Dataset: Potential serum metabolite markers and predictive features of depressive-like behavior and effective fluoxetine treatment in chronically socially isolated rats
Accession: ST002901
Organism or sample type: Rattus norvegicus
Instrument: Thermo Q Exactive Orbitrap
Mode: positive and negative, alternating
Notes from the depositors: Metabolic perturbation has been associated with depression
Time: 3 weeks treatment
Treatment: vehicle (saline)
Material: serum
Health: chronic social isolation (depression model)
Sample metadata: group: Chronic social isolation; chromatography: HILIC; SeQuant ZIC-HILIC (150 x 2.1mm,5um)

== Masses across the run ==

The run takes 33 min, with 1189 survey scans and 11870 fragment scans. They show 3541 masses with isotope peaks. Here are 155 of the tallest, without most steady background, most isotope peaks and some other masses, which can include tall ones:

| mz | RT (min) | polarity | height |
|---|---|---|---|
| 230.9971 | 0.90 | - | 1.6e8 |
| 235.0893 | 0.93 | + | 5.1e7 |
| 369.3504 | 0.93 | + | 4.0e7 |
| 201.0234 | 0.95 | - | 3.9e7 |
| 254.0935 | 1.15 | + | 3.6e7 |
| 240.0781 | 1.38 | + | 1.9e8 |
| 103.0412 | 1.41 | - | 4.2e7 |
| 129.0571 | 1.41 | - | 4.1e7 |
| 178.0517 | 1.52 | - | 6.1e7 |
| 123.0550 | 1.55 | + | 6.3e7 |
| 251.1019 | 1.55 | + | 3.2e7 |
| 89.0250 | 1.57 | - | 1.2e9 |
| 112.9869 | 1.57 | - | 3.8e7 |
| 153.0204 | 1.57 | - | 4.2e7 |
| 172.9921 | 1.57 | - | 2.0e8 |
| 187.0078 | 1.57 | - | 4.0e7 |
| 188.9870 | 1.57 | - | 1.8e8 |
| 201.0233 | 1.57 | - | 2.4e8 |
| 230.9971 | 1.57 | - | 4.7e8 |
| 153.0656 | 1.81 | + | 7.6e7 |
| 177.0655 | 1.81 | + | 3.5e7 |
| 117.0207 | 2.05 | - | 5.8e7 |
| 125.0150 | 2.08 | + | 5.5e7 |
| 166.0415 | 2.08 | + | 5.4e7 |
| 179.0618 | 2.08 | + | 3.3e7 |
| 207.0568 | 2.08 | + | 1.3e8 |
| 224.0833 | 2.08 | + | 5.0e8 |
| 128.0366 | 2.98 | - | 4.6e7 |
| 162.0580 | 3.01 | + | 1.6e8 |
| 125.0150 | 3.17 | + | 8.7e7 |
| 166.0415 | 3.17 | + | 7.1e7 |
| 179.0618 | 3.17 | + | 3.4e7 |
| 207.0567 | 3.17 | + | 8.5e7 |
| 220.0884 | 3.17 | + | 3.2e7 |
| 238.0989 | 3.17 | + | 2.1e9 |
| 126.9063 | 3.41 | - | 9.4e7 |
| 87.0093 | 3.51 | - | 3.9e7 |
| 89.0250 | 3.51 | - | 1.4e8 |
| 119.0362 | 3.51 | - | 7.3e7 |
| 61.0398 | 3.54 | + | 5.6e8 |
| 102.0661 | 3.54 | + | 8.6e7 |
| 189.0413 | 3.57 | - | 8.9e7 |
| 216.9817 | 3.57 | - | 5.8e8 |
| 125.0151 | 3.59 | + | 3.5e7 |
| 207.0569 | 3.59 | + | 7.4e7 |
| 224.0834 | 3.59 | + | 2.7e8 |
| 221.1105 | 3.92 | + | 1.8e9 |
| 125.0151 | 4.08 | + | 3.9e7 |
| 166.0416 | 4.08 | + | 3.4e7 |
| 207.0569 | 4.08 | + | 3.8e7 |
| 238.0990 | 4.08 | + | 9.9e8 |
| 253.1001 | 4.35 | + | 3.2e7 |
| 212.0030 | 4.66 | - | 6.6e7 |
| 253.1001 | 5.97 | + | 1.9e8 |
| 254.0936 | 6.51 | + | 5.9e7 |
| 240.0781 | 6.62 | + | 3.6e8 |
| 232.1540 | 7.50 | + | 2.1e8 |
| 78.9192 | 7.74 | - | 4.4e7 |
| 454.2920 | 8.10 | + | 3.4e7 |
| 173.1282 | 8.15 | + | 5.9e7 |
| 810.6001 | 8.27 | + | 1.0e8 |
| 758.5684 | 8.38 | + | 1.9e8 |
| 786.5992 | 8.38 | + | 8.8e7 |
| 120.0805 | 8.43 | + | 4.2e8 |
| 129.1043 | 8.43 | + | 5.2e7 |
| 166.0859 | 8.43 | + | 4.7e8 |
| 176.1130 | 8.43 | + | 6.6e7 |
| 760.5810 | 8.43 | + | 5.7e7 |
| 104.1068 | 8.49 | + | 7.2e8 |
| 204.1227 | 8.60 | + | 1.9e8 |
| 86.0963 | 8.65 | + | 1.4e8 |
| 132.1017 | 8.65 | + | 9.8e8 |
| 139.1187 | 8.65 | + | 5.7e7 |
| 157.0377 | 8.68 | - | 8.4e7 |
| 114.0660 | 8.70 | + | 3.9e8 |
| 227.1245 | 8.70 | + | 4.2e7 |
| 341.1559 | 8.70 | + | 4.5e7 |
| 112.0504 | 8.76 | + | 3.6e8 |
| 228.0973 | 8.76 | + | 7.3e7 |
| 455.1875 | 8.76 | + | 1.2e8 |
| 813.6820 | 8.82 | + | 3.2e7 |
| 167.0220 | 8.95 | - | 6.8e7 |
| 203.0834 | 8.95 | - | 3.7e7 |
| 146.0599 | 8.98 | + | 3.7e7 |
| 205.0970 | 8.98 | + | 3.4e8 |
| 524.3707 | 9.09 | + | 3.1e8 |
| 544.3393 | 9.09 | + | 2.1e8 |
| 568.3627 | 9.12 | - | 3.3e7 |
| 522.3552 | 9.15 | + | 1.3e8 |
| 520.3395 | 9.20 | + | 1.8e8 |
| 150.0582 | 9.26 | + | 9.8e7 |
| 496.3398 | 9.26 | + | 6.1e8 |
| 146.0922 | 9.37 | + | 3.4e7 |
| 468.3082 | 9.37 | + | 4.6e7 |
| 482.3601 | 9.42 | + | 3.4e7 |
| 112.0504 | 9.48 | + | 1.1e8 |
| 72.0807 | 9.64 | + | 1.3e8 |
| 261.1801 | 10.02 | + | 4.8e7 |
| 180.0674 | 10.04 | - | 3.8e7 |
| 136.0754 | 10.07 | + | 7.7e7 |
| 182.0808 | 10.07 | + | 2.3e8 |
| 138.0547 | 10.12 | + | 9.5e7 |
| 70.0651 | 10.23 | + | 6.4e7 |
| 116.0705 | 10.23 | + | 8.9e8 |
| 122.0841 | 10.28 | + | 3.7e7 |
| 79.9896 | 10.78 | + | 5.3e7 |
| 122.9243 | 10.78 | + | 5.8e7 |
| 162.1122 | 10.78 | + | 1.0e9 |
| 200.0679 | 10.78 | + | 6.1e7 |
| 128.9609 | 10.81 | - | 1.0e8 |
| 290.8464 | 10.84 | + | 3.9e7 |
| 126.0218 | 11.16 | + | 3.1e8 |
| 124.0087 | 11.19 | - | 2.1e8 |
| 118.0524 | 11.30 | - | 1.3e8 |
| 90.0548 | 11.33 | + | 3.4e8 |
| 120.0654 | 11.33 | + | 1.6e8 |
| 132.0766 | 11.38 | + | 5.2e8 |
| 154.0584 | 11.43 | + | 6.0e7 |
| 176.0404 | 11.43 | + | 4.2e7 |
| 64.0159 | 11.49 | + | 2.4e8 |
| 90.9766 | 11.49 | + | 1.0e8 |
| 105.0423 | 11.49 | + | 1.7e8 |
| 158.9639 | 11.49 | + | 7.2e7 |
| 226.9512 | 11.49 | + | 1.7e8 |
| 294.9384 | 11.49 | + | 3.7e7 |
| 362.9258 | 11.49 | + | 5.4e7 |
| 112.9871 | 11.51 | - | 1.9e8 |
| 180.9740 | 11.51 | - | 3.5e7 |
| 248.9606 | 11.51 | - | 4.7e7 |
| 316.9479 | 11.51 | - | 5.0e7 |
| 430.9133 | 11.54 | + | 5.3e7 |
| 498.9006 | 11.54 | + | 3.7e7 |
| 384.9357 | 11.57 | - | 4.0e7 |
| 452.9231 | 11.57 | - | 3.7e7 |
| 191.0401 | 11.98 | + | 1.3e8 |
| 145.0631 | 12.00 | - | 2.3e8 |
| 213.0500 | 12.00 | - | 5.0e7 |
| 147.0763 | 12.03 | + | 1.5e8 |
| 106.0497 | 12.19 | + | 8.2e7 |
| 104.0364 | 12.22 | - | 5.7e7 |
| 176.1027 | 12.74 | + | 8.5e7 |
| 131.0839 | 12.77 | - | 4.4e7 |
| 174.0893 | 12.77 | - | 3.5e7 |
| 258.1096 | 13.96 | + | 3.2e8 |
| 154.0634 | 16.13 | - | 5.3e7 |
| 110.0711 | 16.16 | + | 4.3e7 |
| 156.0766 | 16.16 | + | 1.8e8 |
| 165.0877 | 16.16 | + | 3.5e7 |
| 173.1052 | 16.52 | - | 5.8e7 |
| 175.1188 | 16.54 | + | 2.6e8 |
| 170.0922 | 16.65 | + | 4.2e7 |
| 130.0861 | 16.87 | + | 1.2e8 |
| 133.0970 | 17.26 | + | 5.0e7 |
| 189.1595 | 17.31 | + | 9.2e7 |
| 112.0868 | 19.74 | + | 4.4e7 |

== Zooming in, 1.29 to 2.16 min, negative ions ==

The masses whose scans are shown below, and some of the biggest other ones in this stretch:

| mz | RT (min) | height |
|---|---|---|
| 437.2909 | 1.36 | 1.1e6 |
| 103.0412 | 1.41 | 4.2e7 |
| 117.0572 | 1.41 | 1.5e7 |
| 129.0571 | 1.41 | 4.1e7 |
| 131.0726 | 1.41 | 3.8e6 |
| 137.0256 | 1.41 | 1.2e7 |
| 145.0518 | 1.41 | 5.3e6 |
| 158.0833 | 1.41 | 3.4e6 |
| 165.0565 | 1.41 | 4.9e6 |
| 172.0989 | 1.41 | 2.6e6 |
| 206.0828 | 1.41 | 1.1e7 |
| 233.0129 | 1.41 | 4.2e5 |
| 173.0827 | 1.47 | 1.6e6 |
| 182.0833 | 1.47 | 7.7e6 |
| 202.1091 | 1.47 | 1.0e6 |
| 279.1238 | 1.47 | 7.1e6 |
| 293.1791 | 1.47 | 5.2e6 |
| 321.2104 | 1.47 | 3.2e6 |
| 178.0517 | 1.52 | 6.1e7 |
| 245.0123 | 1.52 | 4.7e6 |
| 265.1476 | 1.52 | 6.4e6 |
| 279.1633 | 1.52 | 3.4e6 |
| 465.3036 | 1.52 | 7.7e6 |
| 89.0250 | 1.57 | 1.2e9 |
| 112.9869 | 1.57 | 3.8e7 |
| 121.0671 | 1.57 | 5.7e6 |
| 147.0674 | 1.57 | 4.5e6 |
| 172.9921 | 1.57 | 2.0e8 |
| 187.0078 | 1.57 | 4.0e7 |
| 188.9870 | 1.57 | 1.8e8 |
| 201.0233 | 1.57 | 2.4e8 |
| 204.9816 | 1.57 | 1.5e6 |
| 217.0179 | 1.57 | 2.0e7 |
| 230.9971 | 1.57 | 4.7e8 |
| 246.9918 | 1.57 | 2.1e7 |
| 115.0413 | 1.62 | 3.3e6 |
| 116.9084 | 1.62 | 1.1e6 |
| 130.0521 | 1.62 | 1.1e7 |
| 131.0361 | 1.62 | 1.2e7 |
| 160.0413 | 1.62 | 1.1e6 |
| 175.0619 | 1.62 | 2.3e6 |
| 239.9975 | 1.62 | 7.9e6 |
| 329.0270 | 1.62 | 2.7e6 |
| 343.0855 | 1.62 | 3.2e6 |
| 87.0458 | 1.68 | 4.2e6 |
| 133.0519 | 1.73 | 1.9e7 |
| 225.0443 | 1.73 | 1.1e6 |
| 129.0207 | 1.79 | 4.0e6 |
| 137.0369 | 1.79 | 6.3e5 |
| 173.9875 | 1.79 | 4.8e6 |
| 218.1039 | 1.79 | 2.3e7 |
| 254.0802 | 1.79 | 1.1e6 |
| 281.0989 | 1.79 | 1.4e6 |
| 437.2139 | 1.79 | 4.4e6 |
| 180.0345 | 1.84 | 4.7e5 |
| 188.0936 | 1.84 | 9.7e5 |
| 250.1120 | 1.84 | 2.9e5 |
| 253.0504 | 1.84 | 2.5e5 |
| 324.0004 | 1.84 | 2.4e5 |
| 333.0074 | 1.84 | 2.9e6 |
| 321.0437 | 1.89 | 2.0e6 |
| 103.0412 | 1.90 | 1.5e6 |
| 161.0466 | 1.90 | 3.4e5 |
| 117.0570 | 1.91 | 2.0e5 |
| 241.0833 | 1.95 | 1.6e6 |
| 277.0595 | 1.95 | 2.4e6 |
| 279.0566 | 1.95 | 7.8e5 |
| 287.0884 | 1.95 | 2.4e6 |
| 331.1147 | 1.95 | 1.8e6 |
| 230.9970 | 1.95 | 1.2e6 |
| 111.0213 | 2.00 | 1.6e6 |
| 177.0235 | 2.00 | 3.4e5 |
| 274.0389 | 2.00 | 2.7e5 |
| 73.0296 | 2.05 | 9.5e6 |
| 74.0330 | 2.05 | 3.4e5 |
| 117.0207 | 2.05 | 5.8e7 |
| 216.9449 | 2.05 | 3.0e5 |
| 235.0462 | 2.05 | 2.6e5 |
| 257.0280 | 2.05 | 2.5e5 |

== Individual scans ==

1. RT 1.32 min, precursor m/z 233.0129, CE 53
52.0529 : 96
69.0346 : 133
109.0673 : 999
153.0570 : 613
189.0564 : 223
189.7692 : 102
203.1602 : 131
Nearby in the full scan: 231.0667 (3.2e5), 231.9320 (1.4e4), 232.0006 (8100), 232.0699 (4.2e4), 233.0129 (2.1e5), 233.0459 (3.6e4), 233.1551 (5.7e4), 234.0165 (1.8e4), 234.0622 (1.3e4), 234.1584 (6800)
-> Losses from the precursor: SO3 to 153.0570. Best ion formula, uncertain: C8H9O6S-.

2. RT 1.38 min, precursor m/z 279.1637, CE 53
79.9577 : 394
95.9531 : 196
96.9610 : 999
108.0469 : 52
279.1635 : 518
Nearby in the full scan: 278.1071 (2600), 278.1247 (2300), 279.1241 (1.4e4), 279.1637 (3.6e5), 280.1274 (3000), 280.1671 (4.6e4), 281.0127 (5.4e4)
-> Reads as calcium adduct ion (CaC15H27O2-).

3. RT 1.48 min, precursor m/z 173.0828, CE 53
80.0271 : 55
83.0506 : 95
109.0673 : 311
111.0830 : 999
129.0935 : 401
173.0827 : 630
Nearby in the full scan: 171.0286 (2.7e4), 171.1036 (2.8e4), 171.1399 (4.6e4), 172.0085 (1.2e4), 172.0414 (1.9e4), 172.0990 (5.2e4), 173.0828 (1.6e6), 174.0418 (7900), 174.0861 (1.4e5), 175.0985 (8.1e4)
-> Losses from the precursor: CO2 to 129.0935, CH2O2 + H2O to 109.0673.

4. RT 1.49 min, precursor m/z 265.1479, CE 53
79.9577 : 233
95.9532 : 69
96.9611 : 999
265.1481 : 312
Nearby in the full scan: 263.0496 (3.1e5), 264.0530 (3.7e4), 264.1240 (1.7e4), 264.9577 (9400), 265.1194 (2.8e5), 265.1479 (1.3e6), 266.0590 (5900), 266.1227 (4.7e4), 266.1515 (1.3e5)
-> Likely Dodecyl sulfate, CCCCCCCCCCCCOS(=O)(=O)O or a close isomer (C12H26O4S, [M-H]-). Class: Organic sulfuric acids and derivatives.
Chance of each structure for C12H26O4S [M-H]-: 0.46 Dodecyl sulfate, CCCCCCCCCCCCOS(=O)(=O)O; 0.54 not listed

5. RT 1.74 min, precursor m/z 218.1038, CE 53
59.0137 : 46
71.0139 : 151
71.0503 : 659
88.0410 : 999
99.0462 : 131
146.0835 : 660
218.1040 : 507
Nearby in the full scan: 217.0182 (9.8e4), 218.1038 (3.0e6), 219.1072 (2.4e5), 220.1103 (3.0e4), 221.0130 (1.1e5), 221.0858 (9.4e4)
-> [M-H]- of pantothenic acid (C9H17NO5); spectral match. CC(C)(CO)C(O)C(=O)NCCC(=O)O. Compound class: Organic oxygen compounds / Organooxygen compounds.

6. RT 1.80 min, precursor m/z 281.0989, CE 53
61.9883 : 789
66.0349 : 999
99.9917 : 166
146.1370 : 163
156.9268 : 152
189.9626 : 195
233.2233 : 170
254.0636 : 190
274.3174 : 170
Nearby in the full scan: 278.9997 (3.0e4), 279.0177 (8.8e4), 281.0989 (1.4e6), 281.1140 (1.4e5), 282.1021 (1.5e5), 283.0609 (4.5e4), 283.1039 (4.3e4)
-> Comes out with scan 5, and together they fit one molecule, C9H17NO5, as [M-H]- there and [M+NO3]- here. Going by this scan only: Ranked ion formulas (unconfirmed): C9H17N2O8- 0.56.

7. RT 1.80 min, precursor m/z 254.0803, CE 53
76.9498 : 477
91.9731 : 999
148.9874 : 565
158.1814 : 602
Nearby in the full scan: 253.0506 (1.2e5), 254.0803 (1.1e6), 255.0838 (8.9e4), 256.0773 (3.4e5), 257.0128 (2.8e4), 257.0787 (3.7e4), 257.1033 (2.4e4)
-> Appears at about the same time as scan 5, and the two masses fit one molecule, C9H17NO5, as [M-H]- there and [M+Cl]- here. So this ion is probably C9H17ClNO5-.

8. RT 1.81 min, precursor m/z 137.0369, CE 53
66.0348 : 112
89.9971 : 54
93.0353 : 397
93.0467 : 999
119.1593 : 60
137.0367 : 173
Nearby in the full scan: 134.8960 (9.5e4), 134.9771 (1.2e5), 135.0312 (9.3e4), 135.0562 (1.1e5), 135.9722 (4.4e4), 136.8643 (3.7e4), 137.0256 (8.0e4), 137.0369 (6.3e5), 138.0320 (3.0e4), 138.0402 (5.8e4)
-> Losses from the precursor: CO2 to 93.0467. Best ion formula, uncertain: C6H5N2O2-.

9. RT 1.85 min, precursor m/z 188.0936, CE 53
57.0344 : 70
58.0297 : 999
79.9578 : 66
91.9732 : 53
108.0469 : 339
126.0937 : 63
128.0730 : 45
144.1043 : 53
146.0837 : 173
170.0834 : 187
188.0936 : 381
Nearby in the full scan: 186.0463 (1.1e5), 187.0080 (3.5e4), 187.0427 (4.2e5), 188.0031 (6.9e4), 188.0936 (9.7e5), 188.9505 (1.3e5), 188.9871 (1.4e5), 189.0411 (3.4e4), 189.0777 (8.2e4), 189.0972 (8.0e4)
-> Losses from the precursor: H2O to 170.0834, C2H2O to 146.0837. C8H14NO4-; most likely C8H15NO4 as [M-H]-. No structure assigned. Class: Carboxylic acids and derivatives.

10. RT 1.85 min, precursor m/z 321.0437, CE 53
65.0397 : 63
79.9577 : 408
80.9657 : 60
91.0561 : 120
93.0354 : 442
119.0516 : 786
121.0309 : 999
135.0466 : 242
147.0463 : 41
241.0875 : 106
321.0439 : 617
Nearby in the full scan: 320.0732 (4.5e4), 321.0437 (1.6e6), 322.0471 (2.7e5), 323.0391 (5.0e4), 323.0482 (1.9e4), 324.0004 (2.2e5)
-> Losses from the precursor: SO3 to 241.0875. [M-H]- of C15H14O6S; a weak lead is O=S(=O)(O)Oc1ccc(C2COc3cc(O)ccc3C2)cc1 or something close to it.
Chance of each structure for C15H14O6S [M-H]-: 0.29 O=S(=O)(O)Oc1ccc(C2COc3cc(O)ccc3C2)cc1; 0.03 O=S(=O)(O)Oc1ccc(C2CCc3ccc(O)cc3O2)cc1 (in silico); 0.68 not listed

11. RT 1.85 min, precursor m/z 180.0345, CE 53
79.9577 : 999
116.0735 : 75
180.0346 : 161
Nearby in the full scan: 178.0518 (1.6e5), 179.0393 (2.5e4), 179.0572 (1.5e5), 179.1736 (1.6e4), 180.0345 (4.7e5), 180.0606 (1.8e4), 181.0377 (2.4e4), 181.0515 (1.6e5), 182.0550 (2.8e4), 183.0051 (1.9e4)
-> Reads as inorganic or metal-containing ion.

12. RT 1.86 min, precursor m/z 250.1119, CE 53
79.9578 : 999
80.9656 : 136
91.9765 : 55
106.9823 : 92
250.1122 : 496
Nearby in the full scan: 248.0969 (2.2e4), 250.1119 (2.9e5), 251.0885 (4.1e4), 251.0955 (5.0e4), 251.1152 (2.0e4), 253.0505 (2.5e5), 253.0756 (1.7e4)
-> Reads as calcium adduct ion (CaC12H20NO2-).

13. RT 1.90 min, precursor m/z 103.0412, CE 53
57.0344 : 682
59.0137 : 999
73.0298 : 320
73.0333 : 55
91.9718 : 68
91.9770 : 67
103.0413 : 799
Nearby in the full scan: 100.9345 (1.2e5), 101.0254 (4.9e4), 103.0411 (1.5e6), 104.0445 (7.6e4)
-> Losses from the precursor: CH2O to 73.0298.

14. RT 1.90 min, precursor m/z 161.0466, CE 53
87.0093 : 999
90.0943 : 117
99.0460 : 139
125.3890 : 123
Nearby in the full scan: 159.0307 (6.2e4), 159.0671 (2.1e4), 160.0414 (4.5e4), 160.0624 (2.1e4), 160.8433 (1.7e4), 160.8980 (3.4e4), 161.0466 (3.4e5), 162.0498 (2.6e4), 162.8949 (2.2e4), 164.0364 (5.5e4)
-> Best ion formula, uncertain: C7H5N4O-. Some main peaks are unassigned, so the spectrum may be mixed.

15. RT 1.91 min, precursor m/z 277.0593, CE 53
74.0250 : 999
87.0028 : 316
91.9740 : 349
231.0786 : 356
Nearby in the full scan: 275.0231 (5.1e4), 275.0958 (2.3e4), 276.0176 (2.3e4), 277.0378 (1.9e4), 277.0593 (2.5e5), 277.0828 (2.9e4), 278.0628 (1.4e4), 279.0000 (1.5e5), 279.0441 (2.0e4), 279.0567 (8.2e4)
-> Best ion formula, uncertain: C7H17O9S-. This scan alone may not settle the call. Some main peaks are unassigned, so the spectrum may be mixed.

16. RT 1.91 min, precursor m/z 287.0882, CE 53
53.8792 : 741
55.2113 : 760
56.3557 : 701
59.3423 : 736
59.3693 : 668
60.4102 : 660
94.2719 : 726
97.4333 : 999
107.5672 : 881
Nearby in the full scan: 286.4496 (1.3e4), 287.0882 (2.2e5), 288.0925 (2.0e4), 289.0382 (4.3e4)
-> Best ion formula, uncertain: C11H15N2O7-. This scan alone may not settle the call. Some main peaks are unassigned, so the spectrum may be mixed.

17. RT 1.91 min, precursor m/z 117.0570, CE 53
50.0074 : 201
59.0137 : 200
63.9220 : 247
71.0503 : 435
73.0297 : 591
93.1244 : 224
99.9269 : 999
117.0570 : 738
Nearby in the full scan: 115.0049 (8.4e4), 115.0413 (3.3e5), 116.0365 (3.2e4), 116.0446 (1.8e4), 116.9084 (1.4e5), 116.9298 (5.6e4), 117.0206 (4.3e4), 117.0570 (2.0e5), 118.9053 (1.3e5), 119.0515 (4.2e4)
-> No annotation. The spectrum may be mixed.

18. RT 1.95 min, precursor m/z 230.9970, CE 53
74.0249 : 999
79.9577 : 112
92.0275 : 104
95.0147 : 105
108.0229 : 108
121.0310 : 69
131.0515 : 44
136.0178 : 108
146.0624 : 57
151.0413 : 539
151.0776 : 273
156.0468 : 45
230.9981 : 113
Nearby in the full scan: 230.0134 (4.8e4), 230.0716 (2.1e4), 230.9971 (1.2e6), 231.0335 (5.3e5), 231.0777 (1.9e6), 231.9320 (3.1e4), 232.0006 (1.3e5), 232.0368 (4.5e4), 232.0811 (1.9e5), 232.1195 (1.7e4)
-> Losses from the precursor: SO3 to 151.0413. Best ion formula, uncertain: C8H7O6S-. The spectrum may be mixed.

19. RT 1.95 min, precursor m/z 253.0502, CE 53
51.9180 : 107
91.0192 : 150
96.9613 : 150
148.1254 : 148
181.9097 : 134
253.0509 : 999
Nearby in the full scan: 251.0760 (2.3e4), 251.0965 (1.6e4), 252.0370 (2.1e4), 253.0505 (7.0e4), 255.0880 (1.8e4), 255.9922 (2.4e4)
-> C15H9O4-; most likely C15H10O4 as [M-H]-. No structure assigned.

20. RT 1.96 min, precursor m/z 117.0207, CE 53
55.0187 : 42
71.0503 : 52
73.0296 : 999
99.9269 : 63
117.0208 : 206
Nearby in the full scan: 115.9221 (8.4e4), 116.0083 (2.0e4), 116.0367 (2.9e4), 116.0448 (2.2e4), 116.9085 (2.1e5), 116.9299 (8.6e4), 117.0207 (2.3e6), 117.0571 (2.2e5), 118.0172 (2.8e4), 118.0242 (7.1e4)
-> Not annotated.

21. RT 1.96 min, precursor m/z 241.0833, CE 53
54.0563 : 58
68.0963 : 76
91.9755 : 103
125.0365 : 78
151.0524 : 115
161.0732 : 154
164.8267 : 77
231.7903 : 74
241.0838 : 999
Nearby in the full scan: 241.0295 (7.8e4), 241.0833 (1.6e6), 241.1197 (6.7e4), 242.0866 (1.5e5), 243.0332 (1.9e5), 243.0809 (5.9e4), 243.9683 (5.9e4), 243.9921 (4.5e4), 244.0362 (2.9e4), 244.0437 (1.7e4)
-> Comes out with scan 16, and the two masses fit one molecule, C10H14N2O5, as [M+HCOO]- there and [M-H]- here. That would make the ion C10H13N2O5-.

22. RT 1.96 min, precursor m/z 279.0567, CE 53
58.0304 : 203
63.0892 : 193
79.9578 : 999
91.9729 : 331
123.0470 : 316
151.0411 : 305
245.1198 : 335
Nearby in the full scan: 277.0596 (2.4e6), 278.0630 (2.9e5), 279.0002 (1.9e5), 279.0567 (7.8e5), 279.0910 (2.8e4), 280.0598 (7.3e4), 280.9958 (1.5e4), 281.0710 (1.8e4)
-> Best ion formula, uncertain: C7H17O9S-. What was isolated is the M+2 isotope of that ion.

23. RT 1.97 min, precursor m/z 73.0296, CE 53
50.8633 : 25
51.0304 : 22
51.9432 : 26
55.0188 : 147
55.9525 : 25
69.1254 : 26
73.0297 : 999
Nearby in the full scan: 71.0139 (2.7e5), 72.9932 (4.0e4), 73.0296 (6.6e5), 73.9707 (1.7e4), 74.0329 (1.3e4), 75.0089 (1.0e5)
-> Losses from the precursor: H2O to 55.0188. C3H5O2-; most likely C3H6O2 as [M-H]-. No structure assigned.
Chance of each structure for C3H6O2 [M-H]-: 0.41 propionate, CCC(=O)O; 0.07 Hydroxyacetone, CC(=O)CO; 0.06 Lactaldehyde, CC(O)C=O; 0.46 not listed

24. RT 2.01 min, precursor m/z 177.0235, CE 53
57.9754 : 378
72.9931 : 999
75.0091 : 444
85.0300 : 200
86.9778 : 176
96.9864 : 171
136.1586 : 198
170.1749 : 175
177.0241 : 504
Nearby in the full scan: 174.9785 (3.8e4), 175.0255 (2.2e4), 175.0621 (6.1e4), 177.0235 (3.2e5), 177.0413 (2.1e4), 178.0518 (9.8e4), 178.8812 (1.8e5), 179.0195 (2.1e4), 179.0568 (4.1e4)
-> Best ion formula, uncertain: C7H5N4S-. This scan alone may not settle the call. Some main peaks are unassigned, so the spectrum may be mixed.

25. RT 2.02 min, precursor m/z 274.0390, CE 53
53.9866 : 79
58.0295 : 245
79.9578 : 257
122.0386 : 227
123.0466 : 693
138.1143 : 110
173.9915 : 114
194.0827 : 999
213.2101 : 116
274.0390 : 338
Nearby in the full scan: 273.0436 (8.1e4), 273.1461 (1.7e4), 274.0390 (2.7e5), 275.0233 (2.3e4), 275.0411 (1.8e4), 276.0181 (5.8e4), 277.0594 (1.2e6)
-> Losses from the precursor: SO3 to 194.0827.

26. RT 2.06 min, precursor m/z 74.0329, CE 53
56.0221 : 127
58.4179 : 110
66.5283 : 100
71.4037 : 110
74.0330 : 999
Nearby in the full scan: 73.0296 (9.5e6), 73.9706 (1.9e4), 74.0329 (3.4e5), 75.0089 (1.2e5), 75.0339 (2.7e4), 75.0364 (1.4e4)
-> Losses from the precursor: H2O to 56.0221. Best ion formula, uncertain: C3H5O2-. What was isolated is the M+1 isotope of that ion.

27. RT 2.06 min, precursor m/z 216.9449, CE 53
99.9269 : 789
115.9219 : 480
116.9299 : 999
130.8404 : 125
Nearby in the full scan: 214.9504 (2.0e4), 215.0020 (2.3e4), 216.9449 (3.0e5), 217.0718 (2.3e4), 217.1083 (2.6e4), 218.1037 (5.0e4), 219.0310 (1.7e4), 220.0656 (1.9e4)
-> Reads as inorganic or metal-containing ion.

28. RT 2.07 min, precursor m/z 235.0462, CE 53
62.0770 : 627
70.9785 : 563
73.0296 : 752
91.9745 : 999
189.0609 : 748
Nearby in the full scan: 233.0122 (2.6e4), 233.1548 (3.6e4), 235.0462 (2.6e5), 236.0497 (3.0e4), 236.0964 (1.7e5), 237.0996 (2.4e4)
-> The ion is C8H11O8-. This scan alone may not settle the call. Some main peaks are unassigned, so the spectrum may be mixed.

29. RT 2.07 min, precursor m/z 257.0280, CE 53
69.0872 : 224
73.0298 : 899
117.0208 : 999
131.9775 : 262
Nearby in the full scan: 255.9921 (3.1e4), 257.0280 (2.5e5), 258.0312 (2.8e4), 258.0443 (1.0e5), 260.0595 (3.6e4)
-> The ion is C8H10NaO8-. This ion alone may not settle the call. Some main peaks are unassigned, so the spectrum may be mixed.

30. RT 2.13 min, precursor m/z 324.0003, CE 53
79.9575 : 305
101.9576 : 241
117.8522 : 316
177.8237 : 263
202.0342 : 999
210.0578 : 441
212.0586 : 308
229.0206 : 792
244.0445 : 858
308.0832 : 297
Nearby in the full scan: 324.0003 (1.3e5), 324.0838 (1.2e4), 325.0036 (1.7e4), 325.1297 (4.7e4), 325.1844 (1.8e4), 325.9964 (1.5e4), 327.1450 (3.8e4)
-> Losses from the precursor: SO3 to 244.0445. Best ion formula, uncertain: C13H10NO5S2-.

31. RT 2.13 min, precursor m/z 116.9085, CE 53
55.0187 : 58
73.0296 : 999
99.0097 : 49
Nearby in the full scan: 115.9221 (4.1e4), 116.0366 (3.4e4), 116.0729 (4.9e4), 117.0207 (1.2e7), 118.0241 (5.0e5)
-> Unassigned. The spectrum may be mixed.

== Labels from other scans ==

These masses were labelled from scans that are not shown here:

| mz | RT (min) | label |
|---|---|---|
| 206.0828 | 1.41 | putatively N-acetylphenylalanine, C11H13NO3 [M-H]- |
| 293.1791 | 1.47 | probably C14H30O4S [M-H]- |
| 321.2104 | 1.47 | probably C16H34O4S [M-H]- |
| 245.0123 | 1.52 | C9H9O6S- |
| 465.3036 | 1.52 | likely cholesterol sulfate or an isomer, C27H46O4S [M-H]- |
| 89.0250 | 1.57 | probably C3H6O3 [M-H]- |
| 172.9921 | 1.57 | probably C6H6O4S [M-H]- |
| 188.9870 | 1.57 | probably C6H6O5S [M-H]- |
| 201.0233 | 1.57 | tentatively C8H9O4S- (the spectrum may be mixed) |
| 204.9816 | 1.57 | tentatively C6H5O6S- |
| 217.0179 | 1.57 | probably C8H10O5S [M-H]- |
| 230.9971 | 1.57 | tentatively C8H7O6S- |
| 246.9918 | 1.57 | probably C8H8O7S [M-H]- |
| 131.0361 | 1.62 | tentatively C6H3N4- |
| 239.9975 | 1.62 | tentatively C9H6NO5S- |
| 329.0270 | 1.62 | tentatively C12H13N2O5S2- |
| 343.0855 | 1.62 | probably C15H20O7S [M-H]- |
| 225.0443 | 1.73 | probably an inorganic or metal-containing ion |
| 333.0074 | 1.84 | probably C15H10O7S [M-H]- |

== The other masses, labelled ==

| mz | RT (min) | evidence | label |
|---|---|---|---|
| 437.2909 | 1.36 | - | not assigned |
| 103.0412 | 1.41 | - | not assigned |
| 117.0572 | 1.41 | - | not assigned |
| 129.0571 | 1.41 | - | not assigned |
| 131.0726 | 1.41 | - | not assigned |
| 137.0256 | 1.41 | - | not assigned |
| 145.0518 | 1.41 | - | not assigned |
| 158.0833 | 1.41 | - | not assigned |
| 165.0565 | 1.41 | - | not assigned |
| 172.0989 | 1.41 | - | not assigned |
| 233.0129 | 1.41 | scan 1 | tentatively C8H9O6S- |
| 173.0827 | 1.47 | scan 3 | not assigned |
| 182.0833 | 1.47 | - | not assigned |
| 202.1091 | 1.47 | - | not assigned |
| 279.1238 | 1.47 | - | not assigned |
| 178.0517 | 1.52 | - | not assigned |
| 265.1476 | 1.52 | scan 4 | likely Dodecyl sulfate or an isomer, C12H26O4S [M-H]-, usually a lab contaminant |
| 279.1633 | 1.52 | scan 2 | probably a calcium adduct ion |
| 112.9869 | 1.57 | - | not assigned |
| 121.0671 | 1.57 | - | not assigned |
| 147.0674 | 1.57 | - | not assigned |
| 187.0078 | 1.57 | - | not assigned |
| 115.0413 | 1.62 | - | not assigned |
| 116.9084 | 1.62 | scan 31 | not assigned |
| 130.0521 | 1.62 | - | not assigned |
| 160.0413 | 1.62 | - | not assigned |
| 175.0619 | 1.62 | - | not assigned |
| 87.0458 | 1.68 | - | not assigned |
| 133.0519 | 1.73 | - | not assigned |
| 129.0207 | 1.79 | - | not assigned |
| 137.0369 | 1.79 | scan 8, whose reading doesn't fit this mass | not assigned |
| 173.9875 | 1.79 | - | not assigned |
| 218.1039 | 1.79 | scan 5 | putatively pantothenic acid, C9H17NO5 [M-H]- |
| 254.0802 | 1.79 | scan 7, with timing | probably [M+Cl]- of the molecule that gives 218.1039 (putatively pantothenic acid) |
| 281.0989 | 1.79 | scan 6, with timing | probably [M+NO3]- of the molecule that gives 218.1039 (putatively pantothenic acid) |
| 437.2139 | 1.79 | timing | probably [2M-H]- of the molecule that gives 218.1039 (putatively pantothenic acid) |
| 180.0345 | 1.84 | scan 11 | probably an inorganic or metal-containing ion |
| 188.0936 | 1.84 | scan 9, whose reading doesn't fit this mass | not assigned |
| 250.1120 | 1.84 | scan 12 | probably a calcium adduct ion |
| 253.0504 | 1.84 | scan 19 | probably C15H10O4 [M-H]- |
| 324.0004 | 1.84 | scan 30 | tentatively C13H10NO5S2- |
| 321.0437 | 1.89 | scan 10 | tentatively O=S(=O)(O)Oc1ccc(C2COc3cc(O)ccc3C2)cc1 or an isomer, C15H14O6S [M-H]- |
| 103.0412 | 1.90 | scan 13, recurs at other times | not assigned (perhaps background, or a peak's tail) |
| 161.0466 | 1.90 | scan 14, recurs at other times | tentatively C7H5N4O- (the spectrum may be mixed) (perhaps background, or a peak's tail) |
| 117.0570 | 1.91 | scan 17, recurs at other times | not assigned (perhaps background, or a peak's tail) |
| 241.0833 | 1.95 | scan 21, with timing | probably [M-H]- of the molecule that gives 287.0884 (tentatively C10H14N2O5) |
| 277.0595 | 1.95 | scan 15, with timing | tentatively C7H17O9S- (the spectrum may be mixed), though it may just be [M+Cl]- of the molecule that gives 287.0884 (tentatively C10H14N2O5) |
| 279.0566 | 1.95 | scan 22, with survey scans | probably an isotope peak of 277.0595 |
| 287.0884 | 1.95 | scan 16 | tentatively C11H15N2O7- (the spectrum may be mixed), which with 241.0833 fits [M+HCOO]- of C10H14N2O5 |
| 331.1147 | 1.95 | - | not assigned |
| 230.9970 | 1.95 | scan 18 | tentatively C8H7O6S- (the spectrum may be mixed) |
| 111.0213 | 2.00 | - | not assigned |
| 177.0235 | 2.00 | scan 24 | tentatively C7H5N4S- (the spectrum may be mixed) |
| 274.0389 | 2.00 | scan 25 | not assigned |
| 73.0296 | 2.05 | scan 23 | probably C3H6O2 [M-H]- |
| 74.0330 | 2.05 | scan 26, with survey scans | probably an isotope peak of 73.0296 |
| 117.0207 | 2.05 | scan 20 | not assigned |
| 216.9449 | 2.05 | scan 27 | probably an inorganic or metal-containing ion |
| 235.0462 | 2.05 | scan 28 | probably C8H11O8- (the spectrum may be mixed) |
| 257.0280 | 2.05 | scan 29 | probably C8H10NaO8- (the spectrum may be mixed) |

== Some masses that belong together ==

- At 1.79 min, 4 masses probably come from one molecule, putatively pantothenic acid (C9H17NO5): 218.1039 [M-H]-, 254.0802 [M+Cl]-, 281.0989 [M+NO3]- and 437.2139 [2M-H]-.
- At 1.95 min, 2 masses probably come from one molecule, C10H14N2O5: 287.0884 [M+HCOO]- and 241.0833 [M-H]-.